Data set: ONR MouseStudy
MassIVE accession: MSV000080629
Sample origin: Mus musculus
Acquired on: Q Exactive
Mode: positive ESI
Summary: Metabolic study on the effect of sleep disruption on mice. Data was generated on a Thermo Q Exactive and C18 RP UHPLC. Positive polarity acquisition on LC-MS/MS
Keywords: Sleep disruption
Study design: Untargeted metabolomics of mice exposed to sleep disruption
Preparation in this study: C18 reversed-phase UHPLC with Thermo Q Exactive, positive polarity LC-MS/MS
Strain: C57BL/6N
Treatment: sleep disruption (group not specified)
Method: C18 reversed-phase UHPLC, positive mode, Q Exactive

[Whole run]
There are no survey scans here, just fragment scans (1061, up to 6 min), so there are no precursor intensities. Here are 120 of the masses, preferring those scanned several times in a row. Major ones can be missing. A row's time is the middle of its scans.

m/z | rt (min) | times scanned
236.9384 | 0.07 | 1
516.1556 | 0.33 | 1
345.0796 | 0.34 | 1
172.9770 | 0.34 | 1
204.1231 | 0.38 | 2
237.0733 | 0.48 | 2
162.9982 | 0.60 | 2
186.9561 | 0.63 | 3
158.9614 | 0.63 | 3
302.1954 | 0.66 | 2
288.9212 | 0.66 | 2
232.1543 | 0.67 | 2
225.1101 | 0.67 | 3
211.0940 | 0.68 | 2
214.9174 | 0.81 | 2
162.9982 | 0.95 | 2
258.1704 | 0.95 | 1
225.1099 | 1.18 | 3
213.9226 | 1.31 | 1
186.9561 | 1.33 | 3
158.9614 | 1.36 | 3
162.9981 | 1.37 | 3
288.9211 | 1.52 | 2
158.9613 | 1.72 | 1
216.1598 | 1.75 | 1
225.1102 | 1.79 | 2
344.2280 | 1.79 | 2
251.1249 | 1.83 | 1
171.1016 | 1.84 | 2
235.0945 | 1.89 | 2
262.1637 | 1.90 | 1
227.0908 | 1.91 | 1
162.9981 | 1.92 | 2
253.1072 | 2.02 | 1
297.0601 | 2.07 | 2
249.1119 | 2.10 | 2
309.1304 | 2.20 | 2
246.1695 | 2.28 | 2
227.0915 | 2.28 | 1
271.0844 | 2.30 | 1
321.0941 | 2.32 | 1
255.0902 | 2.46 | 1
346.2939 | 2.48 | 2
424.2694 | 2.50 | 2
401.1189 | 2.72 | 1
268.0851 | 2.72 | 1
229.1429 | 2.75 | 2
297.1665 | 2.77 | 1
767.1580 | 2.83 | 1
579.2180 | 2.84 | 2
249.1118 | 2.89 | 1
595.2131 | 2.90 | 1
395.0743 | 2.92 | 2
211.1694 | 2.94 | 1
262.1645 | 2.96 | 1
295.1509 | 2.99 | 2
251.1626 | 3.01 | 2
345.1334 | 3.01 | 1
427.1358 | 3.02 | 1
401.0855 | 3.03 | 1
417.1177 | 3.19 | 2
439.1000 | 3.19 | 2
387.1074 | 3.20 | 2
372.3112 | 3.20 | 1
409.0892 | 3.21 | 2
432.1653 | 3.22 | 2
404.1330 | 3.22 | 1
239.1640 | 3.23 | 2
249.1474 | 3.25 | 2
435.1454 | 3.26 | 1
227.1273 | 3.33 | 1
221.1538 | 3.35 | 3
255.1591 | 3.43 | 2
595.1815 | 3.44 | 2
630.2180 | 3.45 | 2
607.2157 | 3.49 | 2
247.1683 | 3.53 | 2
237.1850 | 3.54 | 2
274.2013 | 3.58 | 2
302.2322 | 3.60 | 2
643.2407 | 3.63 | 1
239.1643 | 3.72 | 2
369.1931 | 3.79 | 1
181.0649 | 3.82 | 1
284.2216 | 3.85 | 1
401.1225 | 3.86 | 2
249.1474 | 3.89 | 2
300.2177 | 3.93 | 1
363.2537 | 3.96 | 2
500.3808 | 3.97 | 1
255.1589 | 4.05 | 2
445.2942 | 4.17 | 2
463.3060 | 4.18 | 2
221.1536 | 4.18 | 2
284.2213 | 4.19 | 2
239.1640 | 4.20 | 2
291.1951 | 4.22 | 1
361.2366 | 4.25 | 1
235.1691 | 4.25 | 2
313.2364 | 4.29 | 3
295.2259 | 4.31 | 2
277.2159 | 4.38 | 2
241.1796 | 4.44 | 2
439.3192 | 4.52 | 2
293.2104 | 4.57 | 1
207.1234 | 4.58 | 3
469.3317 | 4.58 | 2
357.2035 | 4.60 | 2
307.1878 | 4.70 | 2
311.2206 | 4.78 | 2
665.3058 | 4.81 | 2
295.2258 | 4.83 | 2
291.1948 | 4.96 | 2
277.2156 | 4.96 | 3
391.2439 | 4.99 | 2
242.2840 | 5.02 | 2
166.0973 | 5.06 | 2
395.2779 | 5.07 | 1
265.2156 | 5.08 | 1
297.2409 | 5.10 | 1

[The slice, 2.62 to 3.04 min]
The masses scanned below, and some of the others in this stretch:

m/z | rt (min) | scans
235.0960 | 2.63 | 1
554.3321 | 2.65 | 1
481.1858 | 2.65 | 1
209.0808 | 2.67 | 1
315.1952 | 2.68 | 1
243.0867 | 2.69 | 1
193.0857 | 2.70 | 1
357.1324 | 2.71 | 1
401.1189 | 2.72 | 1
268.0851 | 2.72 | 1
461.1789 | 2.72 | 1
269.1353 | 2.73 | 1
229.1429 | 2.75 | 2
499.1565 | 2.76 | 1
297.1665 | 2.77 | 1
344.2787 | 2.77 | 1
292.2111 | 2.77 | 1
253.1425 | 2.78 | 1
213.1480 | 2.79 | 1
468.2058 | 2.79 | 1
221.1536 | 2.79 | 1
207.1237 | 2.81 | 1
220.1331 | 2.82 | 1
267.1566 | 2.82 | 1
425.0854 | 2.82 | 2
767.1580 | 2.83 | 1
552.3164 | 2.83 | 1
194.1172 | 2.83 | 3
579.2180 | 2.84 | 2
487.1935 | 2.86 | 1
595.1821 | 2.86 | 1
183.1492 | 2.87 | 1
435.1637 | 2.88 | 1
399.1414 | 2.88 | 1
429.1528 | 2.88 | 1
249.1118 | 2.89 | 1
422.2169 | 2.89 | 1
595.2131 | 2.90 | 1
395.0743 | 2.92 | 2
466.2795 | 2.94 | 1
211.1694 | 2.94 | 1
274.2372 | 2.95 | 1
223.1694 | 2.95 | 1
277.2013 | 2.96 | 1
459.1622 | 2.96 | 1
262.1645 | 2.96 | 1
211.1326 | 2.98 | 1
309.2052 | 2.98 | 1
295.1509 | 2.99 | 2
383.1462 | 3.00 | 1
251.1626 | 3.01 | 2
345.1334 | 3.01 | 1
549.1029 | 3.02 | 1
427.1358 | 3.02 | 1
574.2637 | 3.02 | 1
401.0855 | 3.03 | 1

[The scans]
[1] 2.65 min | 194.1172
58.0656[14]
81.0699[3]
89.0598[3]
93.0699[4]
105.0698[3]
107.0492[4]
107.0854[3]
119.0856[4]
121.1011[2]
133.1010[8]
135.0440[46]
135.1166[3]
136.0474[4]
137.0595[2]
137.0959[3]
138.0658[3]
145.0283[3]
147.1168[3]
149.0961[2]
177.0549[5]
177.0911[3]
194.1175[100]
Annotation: The ion is C11H16NO2+. (p = 1.00).
Fragment ions: 58.0656: C3H8N+ (loss of C8H8O2); 81.0699: C6H9+ (loss of C5H7NO2); 93.0699: C7H9+ (loss of C4H7NO2); 105.0698: C8H9+ (loss of C3H7NO2); 107.0492: C7H7O+ (loss of C4H9NO); 107.0854: C8H11+ (loss of C3H5NO2); 119.0856: C9H11+ (loss of C2H5NO2); 121.1011: C9H13+ (loss of C2H3NO2); 133.1010: C10H13+ (loss of CH3NO2); 135.0440: C8H7O2+ (loss of C3H9N); 135.1166: C10H15+ (loss of CHNO2); 137.0595: C8H9O2+ (loss of C3H7N); 137.0959: C9H13O+ (loss of C2H3NO); 149.0961: C10H13O+ (loss of CH3NO); 177.0911: C11H13O2+ (loss of NH3); 194.1175: C11H16NO2+ (precursor)
Ranked candidates for C11H16NO2 [M]+: (4-carboxyphenyl)methyl-trimethylazanium, C[N+](C)(C)Cc1ccc(C(=O)O)cc1 (15%); none of these (85%)

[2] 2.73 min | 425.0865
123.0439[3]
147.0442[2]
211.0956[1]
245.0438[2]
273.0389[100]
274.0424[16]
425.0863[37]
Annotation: Ion C22H17O9+, likely [M+H]+ of C22H16O9; structure open. (p = 0.98). Likely class: Flavonoids.
Fragment ions: 273.0389: C14H9O6+ (loss of C8H8O3); 425.0863: C22H17O9+ (precursor)
Ranked candidates for C22H16O9 [M+H]+: O=c1oc2cc(O)c3c(c2c2cc(O)c(O)cc12)OC(c1ccc(O)c(O)c1)C(O)C3 (48%); none of these (52%)

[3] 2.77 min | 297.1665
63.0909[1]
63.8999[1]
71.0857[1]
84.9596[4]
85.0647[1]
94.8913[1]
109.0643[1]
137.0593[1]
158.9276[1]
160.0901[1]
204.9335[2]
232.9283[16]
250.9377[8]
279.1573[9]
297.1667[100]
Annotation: The ion is C14H26NaO5+. Another ion of the same compound would help confirm this.

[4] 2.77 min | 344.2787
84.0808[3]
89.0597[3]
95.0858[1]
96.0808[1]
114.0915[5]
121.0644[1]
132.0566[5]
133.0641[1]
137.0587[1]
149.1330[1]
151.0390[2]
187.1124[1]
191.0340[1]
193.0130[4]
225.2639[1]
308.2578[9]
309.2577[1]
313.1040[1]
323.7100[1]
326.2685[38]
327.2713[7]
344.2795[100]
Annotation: The ion is C19H38NO4+. (p = 1.00).
Fragment ions: 84.0808: C5H10N+; 114.0915: C6H12NO+; 132.0566: C9H8O+•; 308.2578: C19H34NO2+ (loss of 2 H2O); 326.2685: C19H36NO3+ (loss of H2O); 344.2795: C19H38NO4+ (precursor)

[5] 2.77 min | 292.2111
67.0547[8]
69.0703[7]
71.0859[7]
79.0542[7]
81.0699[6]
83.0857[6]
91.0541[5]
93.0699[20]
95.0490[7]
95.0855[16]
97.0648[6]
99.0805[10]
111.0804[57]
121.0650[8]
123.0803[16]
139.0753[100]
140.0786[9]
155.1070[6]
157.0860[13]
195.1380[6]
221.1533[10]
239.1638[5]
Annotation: Ion C14H30NO5+, likely [M+NH4]+ of C14H26O5; structure open. (p = 0.94).
Fragment ions: 67.0547: C5H7+; 69.0703: C5H9+; 71.0859: C5H11+; 79.0542: C6H7+; 81.0699: C6H9+; 83.0857: C6H11+; 91.0541: C7H7+; 93.0699: C7H9+; 95.0490: C6H7O+; 95.0855: C7H11+; 97.0648: C6H9O+; 99.0805: C6H11O+ (loss of C8H19NO4); 111.0804: C7H11O+; 121.0650: C8H9O+; 123.0803: C8H11O+; 139.0753: C8H11O2+; 155.1070: C9H15O2+; 157.0860: C8H13O3+; 195.1380: C12H19O2+; 221.1533: C14H21O2+; 239.1638: C14H23O3+ (loss of 2 H2O + NH3)
Ranked candidates for C14H26O5 [M+NH4]+: CCCCCC(O)C1CC(O)C(CCCC(=O)O)O1 (15%); none of these (85%)

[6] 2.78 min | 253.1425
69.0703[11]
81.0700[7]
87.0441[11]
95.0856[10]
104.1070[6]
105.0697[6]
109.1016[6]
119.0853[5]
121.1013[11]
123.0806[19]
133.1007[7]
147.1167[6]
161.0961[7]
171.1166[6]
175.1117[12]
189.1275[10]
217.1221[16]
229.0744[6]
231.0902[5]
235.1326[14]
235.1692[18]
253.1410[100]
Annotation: Losses from the precursor: H2O to 235.1326, 2 H2O to 217.1221, CH2O2 + H2O to 189.1275, C5H8O4 to 121.1013. By mass alone: 147.1167 C11H15+, 133.1007 C10H13+, 121.1013 C9H13+, 119.0853 C9H11+, 109.1016 C8H13+, 105.0697 C8H9+, 104.1070 C5H14NO+, 95.0856 C7H11+, 87.0441 C4H7O2+, 81.0700 C6H9+, 69.0703 C5H9+.

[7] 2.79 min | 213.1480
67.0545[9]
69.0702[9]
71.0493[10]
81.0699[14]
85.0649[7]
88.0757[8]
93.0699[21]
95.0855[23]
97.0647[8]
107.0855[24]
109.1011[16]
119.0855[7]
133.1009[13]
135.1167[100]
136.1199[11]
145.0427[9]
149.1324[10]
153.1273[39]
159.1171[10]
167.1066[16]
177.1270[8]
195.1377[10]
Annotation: Ion C12H21O3+, likely [M+H]+ of C12H20O3; structure open. (p = 0.85).
Fragment ions: 67.0545: C5H7+ (loss of C7H14O3); 69.0702: C5H9+ (loss of C7H12O3); 71.0493: C4H7O+ (loss of C8H14O2); 81.0699: C6H9+ (loss of C6H12O3); 85.0649: C5H9O+ (loss of C7H12O2); 93.0699: C7H9+ (loss of C5H12O3); 95.0855: C7H11+ (loss of C5H10O3); 97.0647: C6H9O+ (loss of C6H12O2); 107.0855: C8H11+ (loss of C4H10O3); 109.1011: C8H13+ (loss of C4H8O3); 119.0855: C9H11+; 133.1009: C10H13+; 135.1167: C10H15+ (loss of C2H6O3); 149.1324: C11H17+ (loss of CH2O2 + H2O); 153.1273: C10H17O+ (loss of C2H4O2); 159.1171: C12H15+ (loss of 3 H2O); 167.1066: C10H15O2+ (loss of C2H6O); 177.1270: C12H17O+ (loss of 2 H2O); 195.1377: C12H19O2+ (loss of H2O)
Ranked candidates for C12H20O3 [M+H]+: Dihydrojasmonic Acid, CCCCCC1C(=O)CCC1CC(=O)O (15%); none of these (85%)

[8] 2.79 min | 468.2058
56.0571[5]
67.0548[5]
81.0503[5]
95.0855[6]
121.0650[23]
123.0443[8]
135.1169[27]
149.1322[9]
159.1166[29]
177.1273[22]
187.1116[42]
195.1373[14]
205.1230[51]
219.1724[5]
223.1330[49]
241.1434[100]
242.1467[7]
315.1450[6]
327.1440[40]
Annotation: By mass alone: 159.1166 C12H15+, 149.1322 C11H17+, 135.1169 C10H15+, 123.0443 C7H7O2+, 95.0855 C7H11+, 67.0548 C5H7+.

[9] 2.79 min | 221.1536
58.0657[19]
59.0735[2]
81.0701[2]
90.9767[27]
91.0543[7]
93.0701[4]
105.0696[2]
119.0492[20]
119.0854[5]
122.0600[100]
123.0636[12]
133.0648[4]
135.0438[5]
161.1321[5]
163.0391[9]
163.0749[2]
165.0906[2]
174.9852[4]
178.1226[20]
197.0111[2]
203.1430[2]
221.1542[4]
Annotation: The ion is C14H21O2+. Some main peaks are unassigned, so the spectrum may be mixed.

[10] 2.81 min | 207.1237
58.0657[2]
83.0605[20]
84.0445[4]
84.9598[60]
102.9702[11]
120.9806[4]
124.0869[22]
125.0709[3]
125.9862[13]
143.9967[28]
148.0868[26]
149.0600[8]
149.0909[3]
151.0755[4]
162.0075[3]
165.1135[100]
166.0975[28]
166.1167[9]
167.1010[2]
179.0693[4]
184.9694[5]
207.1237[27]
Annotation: The ion is C10H15N4O+. (p = 0.96).
Fragment ions: 83.0605: C4H7N2+ (loss of C6H8N2O); 84.0445: C4H6NO+ (loss of C6H9N3); 124.0869: C6H10N3+ (loss of C4H5NO); 148.0868: C8H10N3+ (loss of C2H5NO); 165.1135: C8H13N4+ (loss of C2H2O); 166.0975: C8H12N3O+ (loss of C2H3N); 207.1237: C10H15N4O+ (precursor)

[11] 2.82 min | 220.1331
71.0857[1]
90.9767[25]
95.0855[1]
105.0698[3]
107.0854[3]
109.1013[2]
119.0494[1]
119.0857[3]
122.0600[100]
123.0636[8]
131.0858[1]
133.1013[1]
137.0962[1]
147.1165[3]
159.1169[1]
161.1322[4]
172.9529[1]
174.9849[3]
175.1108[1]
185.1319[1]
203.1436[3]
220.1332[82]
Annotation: Ion C13H18NO2+, likely [M+H]+ of C13H17NO2; structure open. (p = 0.83).
Fragment ions: 122.0600: C7H8NO+ (loss of C6H10O); 161.1322: C12H17+ (loss of CHNO2); 220.1332: C13H18NO2+ (precursor)

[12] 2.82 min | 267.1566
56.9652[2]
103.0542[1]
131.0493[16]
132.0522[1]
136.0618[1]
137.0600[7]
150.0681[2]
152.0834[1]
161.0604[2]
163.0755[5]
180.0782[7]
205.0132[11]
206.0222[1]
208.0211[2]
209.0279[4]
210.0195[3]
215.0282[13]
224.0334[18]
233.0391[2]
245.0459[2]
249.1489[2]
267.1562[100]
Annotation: Tentative composition C13H24NaO4+. The call may need more than this one scan.

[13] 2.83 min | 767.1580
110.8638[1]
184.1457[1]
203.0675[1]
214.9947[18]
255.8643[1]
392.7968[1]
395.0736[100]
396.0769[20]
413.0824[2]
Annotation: The ion is C38H32NaO16+. (p = 0.95) Likely class: Coumarinolignans.

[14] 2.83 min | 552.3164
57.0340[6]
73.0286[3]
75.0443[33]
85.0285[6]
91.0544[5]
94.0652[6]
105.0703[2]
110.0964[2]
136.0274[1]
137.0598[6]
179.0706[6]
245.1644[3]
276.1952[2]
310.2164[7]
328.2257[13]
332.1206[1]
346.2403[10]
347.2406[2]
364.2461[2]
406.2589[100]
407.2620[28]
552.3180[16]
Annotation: Tentative composition C29H46NO9+. (p = 0.76).
Fragment ions: 57.0340: C3H5O+; 75.0443: C3H7O2+; 85.0285: C4H5O2+; 91.0544: C7H7+; 94.0652: C6H8N+; 137.0598: C8H9O2+; 179.0706: C10H11O3+; 310.2164: C21H28NO+; 328.2257: C21H30NO2+; 406.2589: C23H36NO5+ (loss of C6H10O4); 552.3180: C29H46NO9+ (precursor)

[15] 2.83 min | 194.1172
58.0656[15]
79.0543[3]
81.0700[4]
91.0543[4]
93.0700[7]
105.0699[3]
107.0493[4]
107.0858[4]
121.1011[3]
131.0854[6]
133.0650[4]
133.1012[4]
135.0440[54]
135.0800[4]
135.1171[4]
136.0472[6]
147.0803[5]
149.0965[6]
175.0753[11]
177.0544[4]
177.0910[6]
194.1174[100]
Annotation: Ion C11H16NO2+, likely [M+H]+ of C11H15NO2; structure open. (p = 0.84).
Fragment ions: 58.0656: C3H8N+ (loss of C8H8O2); 79.0543: C6H7+ (loss of C5H9NO2); 81.0700: C6H9+ (loss of C5H7NO2); 91.0543: C7H7+ (loss of C4H9NO2); 93.0700: C7H9+ (loss of C4H7NO2); 105.0699: C8H9+ (loss of C3H7NO2); 107.0493: C7H7O+ (loss of C4H9NO); 107.0858: C8H11+ (loss of C3H5NO2); 121.1011: C9H13+ (loss of C2H3NO2); 131.0854: C10H11+ (loss of CH5NO2); 133.0650: C9H9O+ (loss of C2H7NO); 133.1012: C10H13+ (loss of CH3NO2); 135.0440: C8H7O2+ (loss of C3H9N); 135.0800: C9H11O+ (loss of C2H5NO); 135.1171: C10H15+ (loss of CHNO2); 147.0803: C10H11O+ (loss of CH5NO); 149.0965: C10H13O+ (loss of CH3NO); 177.0910: C11H13O2+ (loss of NH3); 194.1174: C11H16NO2+ (precursor)

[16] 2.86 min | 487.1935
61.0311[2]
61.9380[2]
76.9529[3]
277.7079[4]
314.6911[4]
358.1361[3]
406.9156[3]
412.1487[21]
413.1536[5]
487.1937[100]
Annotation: [M+Na]+ of C24H32O9; best candidate, uncertain: COc1cc(C2Oc3c(OC)cc(CCCO)cc3C2CO)cc(OC)c1OC(CO)CO.

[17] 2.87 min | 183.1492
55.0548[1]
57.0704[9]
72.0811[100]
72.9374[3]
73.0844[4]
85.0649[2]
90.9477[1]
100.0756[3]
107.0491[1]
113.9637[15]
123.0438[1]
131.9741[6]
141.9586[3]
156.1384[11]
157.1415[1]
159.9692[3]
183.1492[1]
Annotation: Ion C10H19N2O+, likely [M+H]+ of C10H18N2O; structure open. (p = 0.97).
Fragment ions: 57.0704: C4H9+ (loss of C6H10N2O); 72.0811: C4H10N+ (loss of C6H9NO); 156.1384: C9H18NO+ (loss of HCN); 183.1492: C10H19N2O+ (precursor)

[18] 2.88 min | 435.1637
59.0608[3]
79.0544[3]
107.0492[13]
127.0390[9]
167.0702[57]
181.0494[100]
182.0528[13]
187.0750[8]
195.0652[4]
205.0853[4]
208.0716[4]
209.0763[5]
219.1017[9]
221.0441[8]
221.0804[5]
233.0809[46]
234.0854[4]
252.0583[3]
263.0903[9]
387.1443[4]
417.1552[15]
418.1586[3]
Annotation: Ion C22H27O9+, likely [M+H]+ of C22H26O9; structure open. (p = 0.96). Likely class: Furanoid lignans.
Fragment ions: 107.0492: C7H7O+; 127.0390: C6H7O3+; 167.0702: C9H11O3+; 181.0494: C9H9O4+; 187.0750: C12H11O2+; 195.0652: C10H11O4+; 219.1017: C13H15O3+; 221.0441: C11H9O5+; 221.0804: C12H13O4+; 233.0809: C13H13O4+; 263.0903: C14H15O5+ (loss of C8H12O4); 417.1552: C22H25O8+ (loss of H2O)
Ranked candidates for C22H26O9 [M+H]+: Ciwujiatone, COc1cc(C(=O)C2COC(c3cc(OC)c(O)c(OC)c3)C2CO)cc(OC)c1O (49%); none of these (51%)

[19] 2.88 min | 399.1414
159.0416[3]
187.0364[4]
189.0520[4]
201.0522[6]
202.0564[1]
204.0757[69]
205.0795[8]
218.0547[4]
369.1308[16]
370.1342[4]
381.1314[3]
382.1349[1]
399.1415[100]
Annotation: Ion C20H24NaO7+, likely [M+Na]+ of C20H24O7; structure open. (p = 0.99).
Fragment ions: 159.0416: C8H8NaO2+; 187.0364: C9H8NaO3+; 189.0520: C9H10NaO3+; 201.0522: C10H10NaO3+ (loss of C10H14O4); 204.0757: C10H13NaO3+•; 369.1308: C19H22NaO6+ (loss of CH2O); 399.1415: C20H24NaO7+ (precursor)
Ranked candidates for C20H24O7 [M+Na]+: COc1cc(C(=O)C(CO)Oc2ccc(CCCO)cc2OC)ccc1O (in silico) (21%); none of these (79%)

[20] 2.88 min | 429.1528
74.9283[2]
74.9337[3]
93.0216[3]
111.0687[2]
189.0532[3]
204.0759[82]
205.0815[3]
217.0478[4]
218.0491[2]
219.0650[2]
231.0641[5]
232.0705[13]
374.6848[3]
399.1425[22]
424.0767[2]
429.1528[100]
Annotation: [M+Na]+ of C21H26O8; best candidate, uncertain: COc1cc(CCCO)ccc1OC(CO)C(=O)c1cc(OC)c(O)c(OC)c1. (p = 0.51).
Fragment ions: 189.0532: C9H10NaO3+; 204.0759: C10H13NaO3+•; 217.0478: C10H10NaO4+; 232.0705: C11H13NaO4+•; 399.1425: C20H24NaO7+ (loss of CH2O); 429.1528: C21H26NaO8+ (precursor)
Ranked candidates for C21H26O8 [M+Na]+: COc1cc(CCCO)ccc1OC(CO)C(=O)c1cc(OC)c(O)c(OC)c1 (51%); none of these (49%)

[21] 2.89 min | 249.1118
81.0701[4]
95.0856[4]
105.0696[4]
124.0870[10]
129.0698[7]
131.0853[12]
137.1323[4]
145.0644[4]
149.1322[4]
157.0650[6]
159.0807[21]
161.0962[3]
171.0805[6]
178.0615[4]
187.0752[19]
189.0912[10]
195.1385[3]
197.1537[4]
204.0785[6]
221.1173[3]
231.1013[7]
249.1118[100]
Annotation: The ion is C14H17O4+. (p = 0.99).
Fragment ions: 81.0701: C6H9+ (loss of C8H8O4); 95.0856: C7H11+ (loss of C7H6O4); 105.0696: C8H9+ (loss of C6H8O4); 129.0698: C10H9+ (loss of C4H8O4); 131.0853: C10H11+ (loss of C4H6O4); 145.0644: C10H9O+ (loss of C4H8O3); 149.1322: C11H17+ (loss of C3O4); 157.0650: C11H9O+ (loss of C3H8O3); 159.0807: C11H11O+ (loss of C3H6O3); 161.0962: C11H13O+ (loss of C3H4O3); 171.0805: C12H11O+ (loss of C2H6O3); 178.0615: C10H10O3+•; 187.0752: C12H11O2+ (loss of C2H6O2); 189.0912: C12H13O2+ (loss of C2H4O2); 204.0785: C12H12O3+•; 221.1173: C13H17O3+ (loss of CO); 231.1013: C14H15O3+ (loss of H2O); 249.1118: C14H17O4+ (precursor)

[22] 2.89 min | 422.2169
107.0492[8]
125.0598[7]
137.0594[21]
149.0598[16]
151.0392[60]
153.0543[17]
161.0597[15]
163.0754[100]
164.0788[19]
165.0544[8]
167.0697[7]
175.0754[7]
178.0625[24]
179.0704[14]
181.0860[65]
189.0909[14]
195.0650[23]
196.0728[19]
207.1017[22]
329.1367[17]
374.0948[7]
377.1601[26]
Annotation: Ion C22H32NO7+, likely [M+NH4]+ of C22H28O7; structure open. (p = 0.86).
Fragment ions: 107.0492: C7H7O+; 125.0598: C7H9O2+; 137.0594: C8H9O2+; 149.0598: C9H9O2+; 151.0392: C8H7O3+; 153.0543: C8H9O3+; 161.0597: C10H9O2+; 163.0754: C10H11O2+; 165.0544: C9H9O3+; 167.0697: C9H11O3+; 175.0754: C11H11O2+; 178.0625: C10H10O3+•; 179.0704: C10H11O3+; 181.0860: C10H13O3+; 189.0909: C12H13O2+; 195.0650: C10H11O4+; 196.0728: C10H12O4+•; 207.1017: C12H15O3+; 329.1367: C19H21O5+; 377.1601: C20H25O7+ (loss of C2H7N)

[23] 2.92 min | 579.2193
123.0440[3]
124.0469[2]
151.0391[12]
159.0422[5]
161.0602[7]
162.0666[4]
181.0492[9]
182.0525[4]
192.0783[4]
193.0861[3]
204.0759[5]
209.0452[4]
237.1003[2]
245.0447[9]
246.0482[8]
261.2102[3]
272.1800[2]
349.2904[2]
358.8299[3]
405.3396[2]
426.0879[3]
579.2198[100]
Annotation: Tentative composition C30H36NaO10+. (p = 0.57).
Fragment ions: 123.0440: C7H7O2+; 151.0391: C8H7O3+; 159.0422: C8H8NaO2+; 161.0602: C10H9O2+; 162.0666: C10H10O2+•; 181.0492: C9H9O4+; 192.0783: C11H12O3+•; 193.0861: C11H13O3+; 204.0759: C10H13NaO3+•; 209.0452: C10H9O5+; 245.0447: C13H9O5+; 579.2198: C30H36NaO10+ (precursor)

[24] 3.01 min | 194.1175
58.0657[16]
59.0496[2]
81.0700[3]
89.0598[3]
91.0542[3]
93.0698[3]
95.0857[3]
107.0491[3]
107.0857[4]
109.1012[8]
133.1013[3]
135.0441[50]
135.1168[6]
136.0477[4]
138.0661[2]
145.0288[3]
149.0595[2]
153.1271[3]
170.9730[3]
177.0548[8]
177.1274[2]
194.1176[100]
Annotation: The ion is C11H16NO2+. (p = 1.00).
Fragment ions: 58.0657: C3H8N+ (loss of C8H8O2); 59.0496: C3H7O+ (loss of C8H9NO); 81.0700: C6H9+ (loss of C5H7NO2); 91.0542: C7H7+ (loss of C4H9NO2); 93.0698: C7H9+ (loss of C4H7NO2); 95.0857: C7H11+ (loss of C4H5NO2); 107.0491: C7H7O+ (loss of C4H9NO); 107.0857: C8H11+ (loss of C3H5NO2); 109.1012: C8H13+ (loss of C3H3NO2); 133.1013: C10H13+ (loss of CH3NO2); 135.0441: C8H7O2+ (loss of C3H9N); 135.1168: C10H15+ (loss of CHNO2); 149.0595: C9H9O2+ (loss of C2H7N); 194.1176: C11H16NO2+ (precursor)
Ranked candidates for C11H16NO2 [M]+: (4-carboxyphenyl)methyl-trimethylazanium, C[N+](C)(C)Cc1ccc(C(=O)O)cc1 (15%); none of these (85%)

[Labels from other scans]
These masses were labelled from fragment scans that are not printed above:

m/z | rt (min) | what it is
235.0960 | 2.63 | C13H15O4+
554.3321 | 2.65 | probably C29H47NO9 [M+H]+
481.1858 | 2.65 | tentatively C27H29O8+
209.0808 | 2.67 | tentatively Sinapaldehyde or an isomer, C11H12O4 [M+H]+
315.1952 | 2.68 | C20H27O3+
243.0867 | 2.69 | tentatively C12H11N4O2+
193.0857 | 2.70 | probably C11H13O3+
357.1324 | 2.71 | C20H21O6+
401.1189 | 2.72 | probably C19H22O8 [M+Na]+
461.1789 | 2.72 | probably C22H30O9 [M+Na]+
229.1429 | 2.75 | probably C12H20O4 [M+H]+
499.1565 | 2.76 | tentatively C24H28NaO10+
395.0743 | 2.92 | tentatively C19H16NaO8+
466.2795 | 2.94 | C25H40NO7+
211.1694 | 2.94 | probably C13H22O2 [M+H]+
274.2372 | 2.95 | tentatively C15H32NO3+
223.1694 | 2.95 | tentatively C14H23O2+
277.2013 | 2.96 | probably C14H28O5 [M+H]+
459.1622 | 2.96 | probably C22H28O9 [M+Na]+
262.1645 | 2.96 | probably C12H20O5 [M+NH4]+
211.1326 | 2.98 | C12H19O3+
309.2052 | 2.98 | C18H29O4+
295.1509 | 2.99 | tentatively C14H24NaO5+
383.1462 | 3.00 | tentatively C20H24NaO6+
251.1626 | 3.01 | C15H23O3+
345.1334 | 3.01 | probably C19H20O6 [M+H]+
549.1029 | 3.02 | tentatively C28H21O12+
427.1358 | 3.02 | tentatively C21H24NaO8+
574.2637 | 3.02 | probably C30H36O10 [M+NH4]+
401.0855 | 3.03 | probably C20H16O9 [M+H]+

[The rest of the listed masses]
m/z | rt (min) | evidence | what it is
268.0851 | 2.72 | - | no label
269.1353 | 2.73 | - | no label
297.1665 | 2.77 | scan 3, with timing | probably [M+Na]+ of the molecule that gives 292.2111 (C14H26O5)
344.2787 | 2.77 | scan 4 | C19H38NO4+
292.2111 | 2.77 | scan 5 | probably C14H26O5 [M+NH4]+
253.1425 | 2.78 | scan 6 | no label
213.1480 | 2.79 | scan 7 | probably C12H20O3 [M+H]+
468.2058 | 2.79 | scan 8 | no label
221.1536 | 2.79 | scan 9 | probably C14H21O2+ (the spectrum may be mixed)
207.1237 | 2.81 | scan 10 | C10H15N4O+
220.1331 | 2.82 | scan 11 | probably C13H17NO2 [M+H]+
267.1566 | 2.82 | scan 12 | tentatively C13H24NaO4+
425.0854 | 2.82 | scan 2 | probably C22H16O9 [M+H]+
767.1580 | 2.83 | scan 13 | C38H32NaO16+
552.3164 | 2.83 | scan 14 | tentatively C29H46NO9+
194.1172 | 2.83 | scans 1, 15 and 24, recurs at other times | probably C11H15NO2 [M+H]+ (perhaps background, or a peak's tail)
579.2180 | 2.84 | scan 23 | tentatively C30H36NaO10+
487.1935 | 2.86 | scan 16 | tentatively COc1cc(C2Oc3c(OC)cc(CCCO)cc3C2CO)cc(OC)c1OC(CO)CO, C24H32O9 [M+Na]+
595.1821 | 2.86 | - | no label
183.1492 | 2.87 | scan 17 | probably C10H18N2O [M+H]+
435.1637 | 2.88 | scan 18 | probably C22H26O9 [M+H]+
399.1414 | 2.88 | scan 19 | probably C20H24O7 [M+Na]+
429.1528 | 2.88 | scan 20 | tentatively COc1cc(CCCO)ccc1OC(CO)C(=O)c1cc(OC)c(O)c(OC)c1, C21H26O8 [M+Na]+
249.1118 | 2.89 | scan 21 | C14H17O4+
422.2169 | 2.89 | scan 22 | probably C22H28O7 [M+NH4]+
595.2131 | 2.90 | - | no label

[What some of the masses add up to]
- At 2.77 min, 2 masses probably come from one molecule, C14H26O5: 292.2111 [M+NH4]+ and 297.1665 [M+Na]+.